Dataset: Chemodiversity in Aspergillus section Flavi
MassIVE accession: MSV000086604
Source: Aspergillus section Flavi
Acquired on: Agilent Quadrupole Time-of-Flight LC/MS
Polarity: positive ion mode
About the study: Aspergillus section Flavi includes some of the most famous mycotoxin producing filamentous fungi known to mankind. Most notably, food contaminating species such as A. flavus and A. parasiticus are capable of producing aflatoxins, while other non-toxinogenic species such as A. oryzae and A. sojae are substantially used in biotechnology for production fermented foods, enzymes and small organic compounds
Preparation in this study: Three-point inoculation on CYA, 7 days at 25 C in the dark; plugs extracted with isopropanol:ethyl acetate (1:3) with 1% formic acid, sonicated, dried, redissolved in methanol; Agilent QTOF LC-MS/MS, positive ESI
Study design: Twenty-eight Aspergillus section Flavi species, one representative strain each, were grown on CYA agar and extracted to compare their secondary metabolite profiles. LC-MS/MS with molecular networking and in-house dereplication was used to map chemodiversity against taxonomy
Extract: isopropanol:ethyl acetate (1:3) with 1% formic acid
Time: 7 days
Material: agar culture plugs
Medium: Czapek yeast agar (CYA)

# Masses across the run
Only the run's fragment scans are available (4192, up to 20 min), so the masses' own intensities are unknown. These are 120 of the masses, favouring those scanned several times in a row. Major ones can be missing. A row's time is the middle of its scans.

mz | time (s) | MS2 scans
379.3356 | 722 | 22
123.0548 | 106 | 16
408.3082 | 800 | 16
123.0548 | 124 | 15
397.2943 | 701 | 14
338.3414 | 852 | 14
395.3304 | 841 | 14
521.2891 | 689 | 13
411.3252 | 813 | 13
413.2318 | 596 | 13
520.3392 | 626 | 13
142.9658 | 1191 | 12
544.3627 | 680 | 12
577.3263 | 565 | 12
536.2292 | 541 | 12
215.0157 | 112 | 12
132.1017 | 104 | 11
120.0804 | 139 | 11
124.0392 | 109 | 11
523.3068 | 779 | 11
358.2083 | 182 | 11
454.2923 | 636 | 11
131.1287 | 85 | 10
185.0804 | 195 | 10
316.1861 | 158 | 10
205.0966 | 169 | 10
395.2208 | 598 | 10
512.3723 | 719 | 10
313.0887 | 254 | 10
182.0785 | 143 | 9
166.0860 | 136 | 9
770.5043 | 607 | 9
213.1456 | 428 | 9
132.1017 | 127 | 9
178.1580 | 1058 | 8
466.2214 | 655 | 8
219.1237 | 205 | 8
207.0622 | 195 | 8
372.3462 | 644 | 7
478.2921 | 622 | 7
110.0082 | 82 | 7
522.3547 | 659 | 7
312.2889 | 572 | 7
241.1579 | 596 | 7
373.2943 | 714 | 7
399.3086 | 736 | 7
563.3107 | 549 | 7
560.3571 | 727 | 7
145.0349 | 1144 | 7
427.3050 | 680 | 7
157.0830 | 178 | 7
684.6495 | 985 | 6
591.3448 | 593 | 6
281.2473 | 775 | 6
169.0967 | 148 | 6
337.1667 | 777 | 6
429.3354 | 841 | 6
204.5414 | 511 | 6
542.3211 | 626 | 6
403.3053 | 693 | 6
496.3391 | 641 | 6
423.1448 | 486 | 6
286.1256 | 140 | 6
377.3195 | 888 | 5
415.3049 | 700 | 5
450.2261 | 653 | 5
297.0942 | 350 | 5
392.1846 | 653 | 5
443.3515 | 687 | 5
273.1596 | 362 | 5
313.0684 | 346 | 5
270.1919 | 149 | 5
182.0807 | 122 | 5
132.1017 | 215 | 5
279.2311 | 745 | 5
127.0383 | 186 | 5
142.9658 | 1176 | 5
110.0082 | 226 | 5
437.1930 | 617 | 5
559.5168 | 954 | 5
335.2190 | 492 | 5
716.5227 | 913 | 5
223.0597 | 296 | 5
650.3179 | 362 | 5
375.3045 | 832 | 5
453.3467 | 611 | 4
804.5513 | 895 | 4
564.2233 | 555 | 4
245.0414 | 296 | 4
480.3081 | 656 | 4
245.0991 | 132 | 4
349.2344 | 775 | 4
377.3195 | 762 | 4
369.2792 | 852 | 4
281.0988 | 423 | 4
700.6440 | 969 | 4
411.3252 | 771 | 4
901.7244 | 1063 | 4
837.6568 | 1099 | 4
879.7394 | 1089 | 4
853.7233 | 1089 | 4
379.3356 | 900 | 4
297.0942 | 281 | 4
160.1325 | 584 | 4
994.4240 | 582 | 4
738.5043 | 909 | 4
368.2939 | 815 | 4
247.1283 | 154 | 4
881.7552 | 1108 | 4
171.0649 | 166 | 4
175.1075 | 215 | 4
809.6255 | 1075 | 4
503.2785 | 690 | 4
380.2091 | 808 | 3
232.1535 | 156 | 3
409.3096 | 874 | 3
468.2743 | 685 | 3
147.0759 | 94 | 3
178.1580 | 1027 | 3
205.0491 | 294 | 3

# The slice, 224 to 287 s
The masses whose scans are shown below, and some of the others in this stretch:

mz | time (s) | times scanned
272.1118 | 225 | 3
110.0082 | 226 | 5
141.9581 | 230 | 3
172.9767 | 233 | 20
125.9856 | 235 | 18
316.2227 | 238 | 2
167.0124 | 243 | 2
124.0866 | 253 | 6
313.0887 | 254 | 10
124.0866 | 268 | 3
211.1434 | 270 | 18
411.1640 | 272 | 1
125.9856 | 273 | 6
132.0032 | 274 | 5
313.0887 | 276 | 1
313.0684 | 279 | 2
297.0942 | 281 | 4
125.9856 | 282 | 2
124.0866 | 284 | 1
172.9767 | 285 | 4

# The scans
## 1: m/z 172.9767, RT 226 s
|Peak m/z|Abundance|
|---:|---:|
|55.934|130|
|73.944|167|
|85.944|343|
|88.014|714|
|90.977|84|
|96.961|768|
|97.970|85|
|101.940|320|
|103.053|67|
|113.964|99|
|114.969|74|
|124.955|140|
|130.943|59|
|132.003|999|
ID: Reads as inorganic or metal-containing ion. Confidence 0.80.

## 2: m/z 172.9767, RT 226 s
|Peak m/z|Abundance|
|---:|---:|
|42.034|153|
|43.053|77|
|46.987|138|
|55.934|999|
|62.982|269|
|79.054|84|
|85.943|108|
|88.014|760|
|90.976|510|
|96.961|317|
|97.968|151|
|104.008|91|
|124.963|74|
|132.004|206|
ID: Reads as inorganic or metal-containing ion. Confidence 0.80.

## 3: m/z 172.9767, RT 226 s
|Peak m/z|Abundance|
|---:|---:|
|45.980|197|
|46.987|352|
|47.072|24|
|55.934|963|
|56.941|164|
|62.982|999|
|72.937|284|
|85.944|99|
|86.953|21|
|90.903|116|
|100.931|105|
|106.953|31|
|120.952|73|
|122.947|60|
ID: Reads as inorganic or metal-containing ion. Confidence 0.80.

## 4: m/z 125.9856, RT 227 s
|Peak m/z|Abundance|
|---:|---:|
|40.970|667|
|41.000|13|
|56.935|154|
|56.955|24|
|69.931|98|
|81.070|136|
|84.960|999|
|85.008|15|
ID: Reads as inorganic or metal-containing ion. Confidence 0.80.

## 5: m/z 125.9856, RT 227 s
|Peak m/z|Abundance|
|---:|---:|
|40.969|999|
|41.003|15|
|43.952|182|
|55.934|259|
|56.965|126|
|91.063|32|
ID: Reads as inorganic or metal-containing ion. Confidence 0.80.

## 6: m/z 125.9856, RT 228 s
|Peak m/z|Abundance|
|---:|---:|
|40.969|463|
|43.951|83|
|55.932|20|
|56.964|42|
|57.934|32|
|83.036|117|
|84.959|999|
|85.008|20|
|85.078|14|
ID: Reads as inorganic or metal-containing ion. Confidence 0.80.

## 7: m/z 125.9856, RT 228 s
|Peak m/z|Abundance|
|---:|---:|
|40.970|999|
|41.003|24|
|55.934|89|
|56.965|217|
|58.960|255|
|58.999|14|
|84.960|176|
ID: Reads as inorganic or metal-containing ion. Confidence 0.80.

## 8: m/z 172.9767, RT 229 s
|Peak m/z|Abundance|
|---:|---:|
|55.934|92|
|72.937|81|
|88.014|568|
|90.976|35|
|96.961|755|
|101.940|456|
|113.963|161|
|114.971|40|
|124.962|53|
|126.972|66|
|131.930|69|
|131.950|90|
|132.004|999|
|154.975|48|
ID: Reads as inorganic or metal-containing ion. Confidence 0.80.

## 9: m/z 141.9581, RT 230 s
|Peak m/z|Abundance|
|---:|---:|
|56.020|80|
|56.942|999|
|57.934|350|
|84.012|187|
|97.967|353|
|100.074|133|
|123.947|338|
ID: Reads as inorganic or metal-containing ion. Confidence 0.65.

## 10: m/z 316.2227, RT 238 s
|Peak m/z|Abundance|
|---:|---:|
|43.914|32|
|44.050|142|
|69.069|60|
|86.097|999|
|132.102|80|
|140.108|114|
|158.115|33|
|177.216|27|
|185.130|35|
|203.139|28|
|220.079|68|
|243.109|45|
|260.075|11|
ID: Tentative composition C15H30N3O4+. Confidence 0.65.
Fragment ions: 44.050 = C2H6N+; 69.069 = C5H9+; 86.097 = C5H12N+; 132.102 = C6H14NO2+
Chance of each structure for C15H29N3O4 [M+H]+: Leu-Ala-Leu, CC(C)CC(N)C(=O)NC(C)C(=O)NC(CC(C)C)C(=O)O, p=0.19; Ile-Ala-Ile, CCC(C)C(N)C(=O)NC(C)C(=O)NC(C(=O)O)C(C)CC, p=0.17; Leu-Ala-Ile, CCC(C)C(NC(=O)C(C)NC(=O)C(N)CC(C)C)C(=O)O, p=0.08; Leu-Ile-Ala, CCC(C)C(NC(=O)C(N)CC(C)C)C(=O)NC(C)C(=O)O, p=0.03; none of these, p=0.53

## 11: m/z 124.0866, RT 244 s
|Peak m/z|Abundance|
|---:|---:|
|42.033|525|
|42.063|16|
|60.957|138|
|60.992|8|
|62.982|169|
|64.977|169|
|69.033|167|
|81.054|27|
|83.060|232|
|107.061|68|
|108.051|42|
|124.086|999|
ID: Ion formula C6H10N3+; adduct and structure open. Confidence 0.99.
Fragment ions: 42.033 = C2H4N+; 83.060 = C4H7N2+; 124.086 = C6H10N3+ (precursor)

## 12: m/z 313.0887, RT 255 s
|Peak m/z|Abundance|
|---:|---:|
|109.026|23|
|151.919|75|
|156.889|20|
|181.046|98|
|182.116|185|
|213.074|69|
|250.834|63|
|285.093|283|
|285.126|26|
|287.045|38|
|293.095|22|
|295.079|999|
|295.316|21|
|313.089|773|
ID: Ion C12H18NaO8+, likely [M+Na]+ of C12H18O8; structure open. Confidence 0.94.
Fragment ions: 181.046 = C7H10NaO4+; 213.074 = C10H13O5+; 285.093 = C11H18NaO7+; 295.079 = C12H16NaO7+; 313.089 = C12H18NaO8+ (precursor)

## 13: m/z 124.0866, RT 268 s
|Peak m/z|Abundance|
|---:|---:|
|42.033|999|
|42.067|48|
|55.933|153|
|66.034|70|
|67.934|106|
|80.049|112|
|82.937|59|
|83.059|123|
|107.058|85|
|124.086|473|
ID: Ion C6H10N3+, likely [M+H]+ of C6H9N3; structure open. Confidence 0.96.
Fragment ions: 42.033 = C2H4N+; 66.034 = C4H4N+; 80.049 = C5H6N+; 83.059 = C4H7N2+; 124.086 = C6H10N3+ (precursor)
Chance of each structure for C6H9N3 [M+H]+: 2,4,6-trimethyl-1,3,5-triazine, Cc1nc(C)nc(C)n1, p=0.15; Cyanomethine, Cc1cc(N)nc(C)n1, p=0.09; 2,5-dimethylpyrimidin-4-amine, Cc1ncc(C)c(N)n1, p=0.03; none of these, p=0.73

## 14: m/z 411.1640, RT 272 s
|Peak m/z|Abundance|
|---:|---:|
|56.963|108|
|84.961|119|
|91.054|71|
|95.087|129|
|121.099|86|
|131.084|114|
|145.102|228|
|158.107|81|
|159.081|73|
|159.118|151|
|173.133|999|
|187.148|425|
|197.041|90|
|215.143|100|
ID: Tentative composition C20H27O9+. Confidence 0.76.
Fragment ions: 91.054 = C7H7+; 131.084 = C10H11+; 145.102 = C11H13+; 173.133 = C13H17+; 187.148 = C14H19+; 215.143 = C15H19O+

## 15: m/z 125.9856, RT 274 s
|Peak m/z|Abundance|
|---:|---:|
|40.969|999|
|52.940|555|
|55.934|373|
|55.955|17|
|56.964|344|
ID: Reads as inorganic or metal-containing ion. Confidence 0.65.

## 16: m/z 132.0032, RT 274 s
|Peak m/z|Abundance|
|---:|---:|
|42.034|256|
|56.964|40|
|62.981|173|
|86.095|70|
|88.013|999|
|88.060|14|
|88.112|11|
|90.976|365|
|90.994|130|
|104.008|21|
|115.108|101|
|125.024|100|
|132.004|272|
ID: Reads as inorganic or metal-containing ion. This scan alone may not settle the call. Confidence 0.78.

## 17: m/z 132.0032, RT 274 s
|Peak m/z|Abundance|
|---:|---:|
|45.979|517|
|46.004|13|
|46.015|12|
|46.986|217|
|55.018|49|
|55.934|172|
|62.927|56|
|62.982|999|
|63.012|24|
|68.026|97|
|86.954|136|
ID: Reads as inorganic or metal-containing ion. Confidence 0.80.

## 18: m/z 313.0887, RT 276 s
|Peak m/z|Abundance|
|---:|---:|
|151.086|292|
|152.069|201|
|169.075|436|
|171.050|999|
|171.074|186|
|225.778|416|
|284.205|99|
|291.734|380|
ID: Tentative composition C12H18NaO8+. This scan alone may not settle the call. Some main peaks are unassigned, so the spectrum may be mixed.

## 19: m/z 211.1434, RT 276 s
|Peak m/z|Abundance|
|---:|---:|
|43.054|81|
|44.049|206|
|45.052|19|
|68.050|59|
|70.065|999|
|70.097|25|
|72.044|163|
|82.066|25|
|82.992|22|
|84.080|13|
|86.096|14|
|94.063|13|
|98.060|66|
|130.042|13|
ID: Tentatively Cyclo(proline-leucine), CC(C)CC1NC(=O)C2CCCN2C1=O or a related isomer (C11H18N2O2, [M+H]+). Confidence 0.64.
Fragment ions: 43.054 = C3H7+; 44.049 = C2H6N+; 68.050 = C4H6N+; 70.065 = C4H8N+; 72.044 = C3H6NO+; 98.060 = C5H8NO+

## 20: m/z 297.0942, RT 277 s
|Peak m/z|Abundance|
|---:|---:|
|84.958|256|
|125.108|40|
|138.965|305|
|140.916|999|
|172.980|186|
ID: Tentative composition C12H18NaO7+. This ion alone may not settle the call. Some main peaks are unassigned, so the spectrum may be mixed.

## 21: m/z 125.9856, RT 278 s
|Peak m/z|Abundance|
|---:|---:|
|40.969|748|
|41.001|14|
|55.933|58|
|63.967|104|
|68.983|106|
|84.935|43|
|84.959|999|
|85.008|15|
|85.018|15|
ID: Reads as inorganic or metal-containing ion. Confidence 0.80.

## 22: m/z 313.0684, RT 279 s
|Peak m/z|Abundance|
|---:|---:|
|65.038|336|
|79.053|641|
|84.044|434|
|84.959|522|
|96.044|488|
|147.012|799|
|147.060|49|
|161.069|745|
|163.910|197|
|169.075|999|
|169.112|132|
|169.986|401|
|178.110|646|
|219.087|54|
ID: Small ions: 84.044 C4H6NO+, 65.038 C5H5+. Possible markers: 84.044 (glutamate or glutamine fragment).

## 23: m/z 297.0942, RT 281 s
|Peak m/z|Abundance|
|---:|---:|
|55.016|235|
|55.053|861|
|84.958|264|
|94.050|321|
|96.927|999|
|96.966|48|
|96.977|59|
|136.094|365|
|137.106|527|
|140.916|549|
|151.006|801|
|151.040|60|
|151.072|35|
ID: Tentative composition C12H18NaO7+. This ion alone may not settle the call. Some main peaks are unassigned, so the spectrum may be mixed.

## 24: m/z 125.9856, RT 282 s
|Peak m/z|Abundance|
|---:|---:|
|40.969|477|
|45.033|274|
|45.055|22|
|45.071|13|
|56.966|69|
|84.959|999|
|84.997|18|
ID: Reads as inorganic or metal-containing ion. Confidence 0.80.

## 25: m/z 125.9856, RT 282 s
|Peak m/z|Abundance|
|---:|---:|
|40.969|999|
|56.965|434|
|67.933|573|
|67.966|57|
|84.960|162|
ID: Reads as inorganic or metal-containing ion. Confidence 0.80.

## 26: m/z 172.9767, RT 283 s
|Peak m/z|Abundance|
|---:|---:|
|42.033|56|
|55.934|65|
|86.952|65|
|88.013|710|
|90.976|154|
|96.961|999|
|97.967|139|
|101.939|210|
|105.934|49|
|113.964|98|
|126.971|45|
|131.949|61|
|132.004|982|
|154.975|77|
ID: Reads as inorganic or metal-containing ion. Confidence 0.80.

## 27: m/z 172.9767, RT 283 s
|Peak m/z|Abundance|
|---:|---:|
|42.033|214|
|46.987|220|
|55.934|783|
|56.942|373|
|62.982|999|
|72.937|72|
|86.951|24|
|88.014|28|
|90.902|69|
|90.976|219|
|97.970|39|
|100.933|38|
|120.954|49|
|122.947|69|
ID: Reads as inorganic or metal-containing ion. Confidence 0.80.

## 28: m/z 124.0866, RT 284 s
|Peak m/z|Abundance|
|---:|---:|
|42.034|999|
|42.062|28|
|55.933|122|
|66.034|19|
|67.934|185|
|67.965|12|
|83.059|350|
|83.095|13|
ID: Ion formula C6H10N3+; adduct and structure open. This scan alone may not settle the call. Confidence 0.96.
Fragment ions: 42.034 = C2H4N+

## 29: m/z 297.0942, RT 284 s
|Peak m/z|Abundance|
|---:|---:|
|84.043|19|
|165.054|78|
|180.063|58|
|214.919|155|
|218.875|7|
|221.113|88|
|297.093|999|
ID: Tentative composition C12H18NaO7+. This ion alone may not settle the call.

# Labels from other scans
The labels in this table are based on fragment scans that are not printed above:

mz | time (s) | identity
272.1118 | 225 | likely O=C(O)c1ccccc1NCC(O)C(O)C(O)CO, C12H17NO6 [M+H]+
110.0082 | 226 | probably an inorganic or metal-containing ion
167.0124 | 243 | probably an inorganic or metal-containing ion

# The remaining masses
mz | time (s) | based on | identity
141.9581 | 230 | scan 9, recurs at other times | probably an inorganic or metal-containing ion (perhaps background, or a peak's tail)
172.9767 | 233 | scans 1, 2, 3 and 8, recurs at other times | probably an inorganic or metal-containing ion (perhaps background, or a peak's tail)
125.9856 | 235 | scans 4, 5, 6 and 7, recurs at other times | probably an inorganic or metal-containing ion (perhaps background, or a peak's tail)
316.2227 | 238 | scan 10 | tentatively C15H30N3O4+
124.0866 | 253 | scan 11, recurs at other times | C6H10N3+ (perhaps background, or a peak's tail)
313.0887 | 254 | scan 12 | probably C12H18O8 [M+Na]+
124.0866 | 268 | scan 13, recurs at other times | probably C6H9N3 [M+H]+ (perhaps background, or a peak's tail)
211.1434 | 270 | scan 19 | tentatively Cyclo(proline-leucine) or an isomer, C11H18N2O2 [M+H]+
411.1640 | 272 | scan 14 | tentatively C20H27O9+
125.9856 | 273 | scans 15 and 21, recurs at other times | probably an inorganic or metal-containing ion (perhaps background, or a peak's tail)
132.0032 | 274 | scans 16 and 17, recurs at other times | probably an inorganic or metal-containing ion (perhaps background, or a peak's tail)
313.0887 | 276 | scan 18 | tentatively C12H18NaO8+ (the spectrum may be mixed)
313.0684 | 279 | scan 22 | unlabelled
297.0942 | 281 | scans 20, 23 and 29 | tentatively C12H18NaO7+ (the spectrum may be mixed)
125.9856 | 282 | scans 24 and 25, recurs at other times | probably an inorganic or metal-containing ion (perhaps background, or a peak's tail)
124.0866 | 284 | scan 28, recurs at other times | probably C6H10N3+ (perhaps background, or a peak's tail)
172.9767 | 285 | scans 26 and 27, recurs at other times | probably an inorganic or metal-containing ion (perhaps background, or a peak's tail)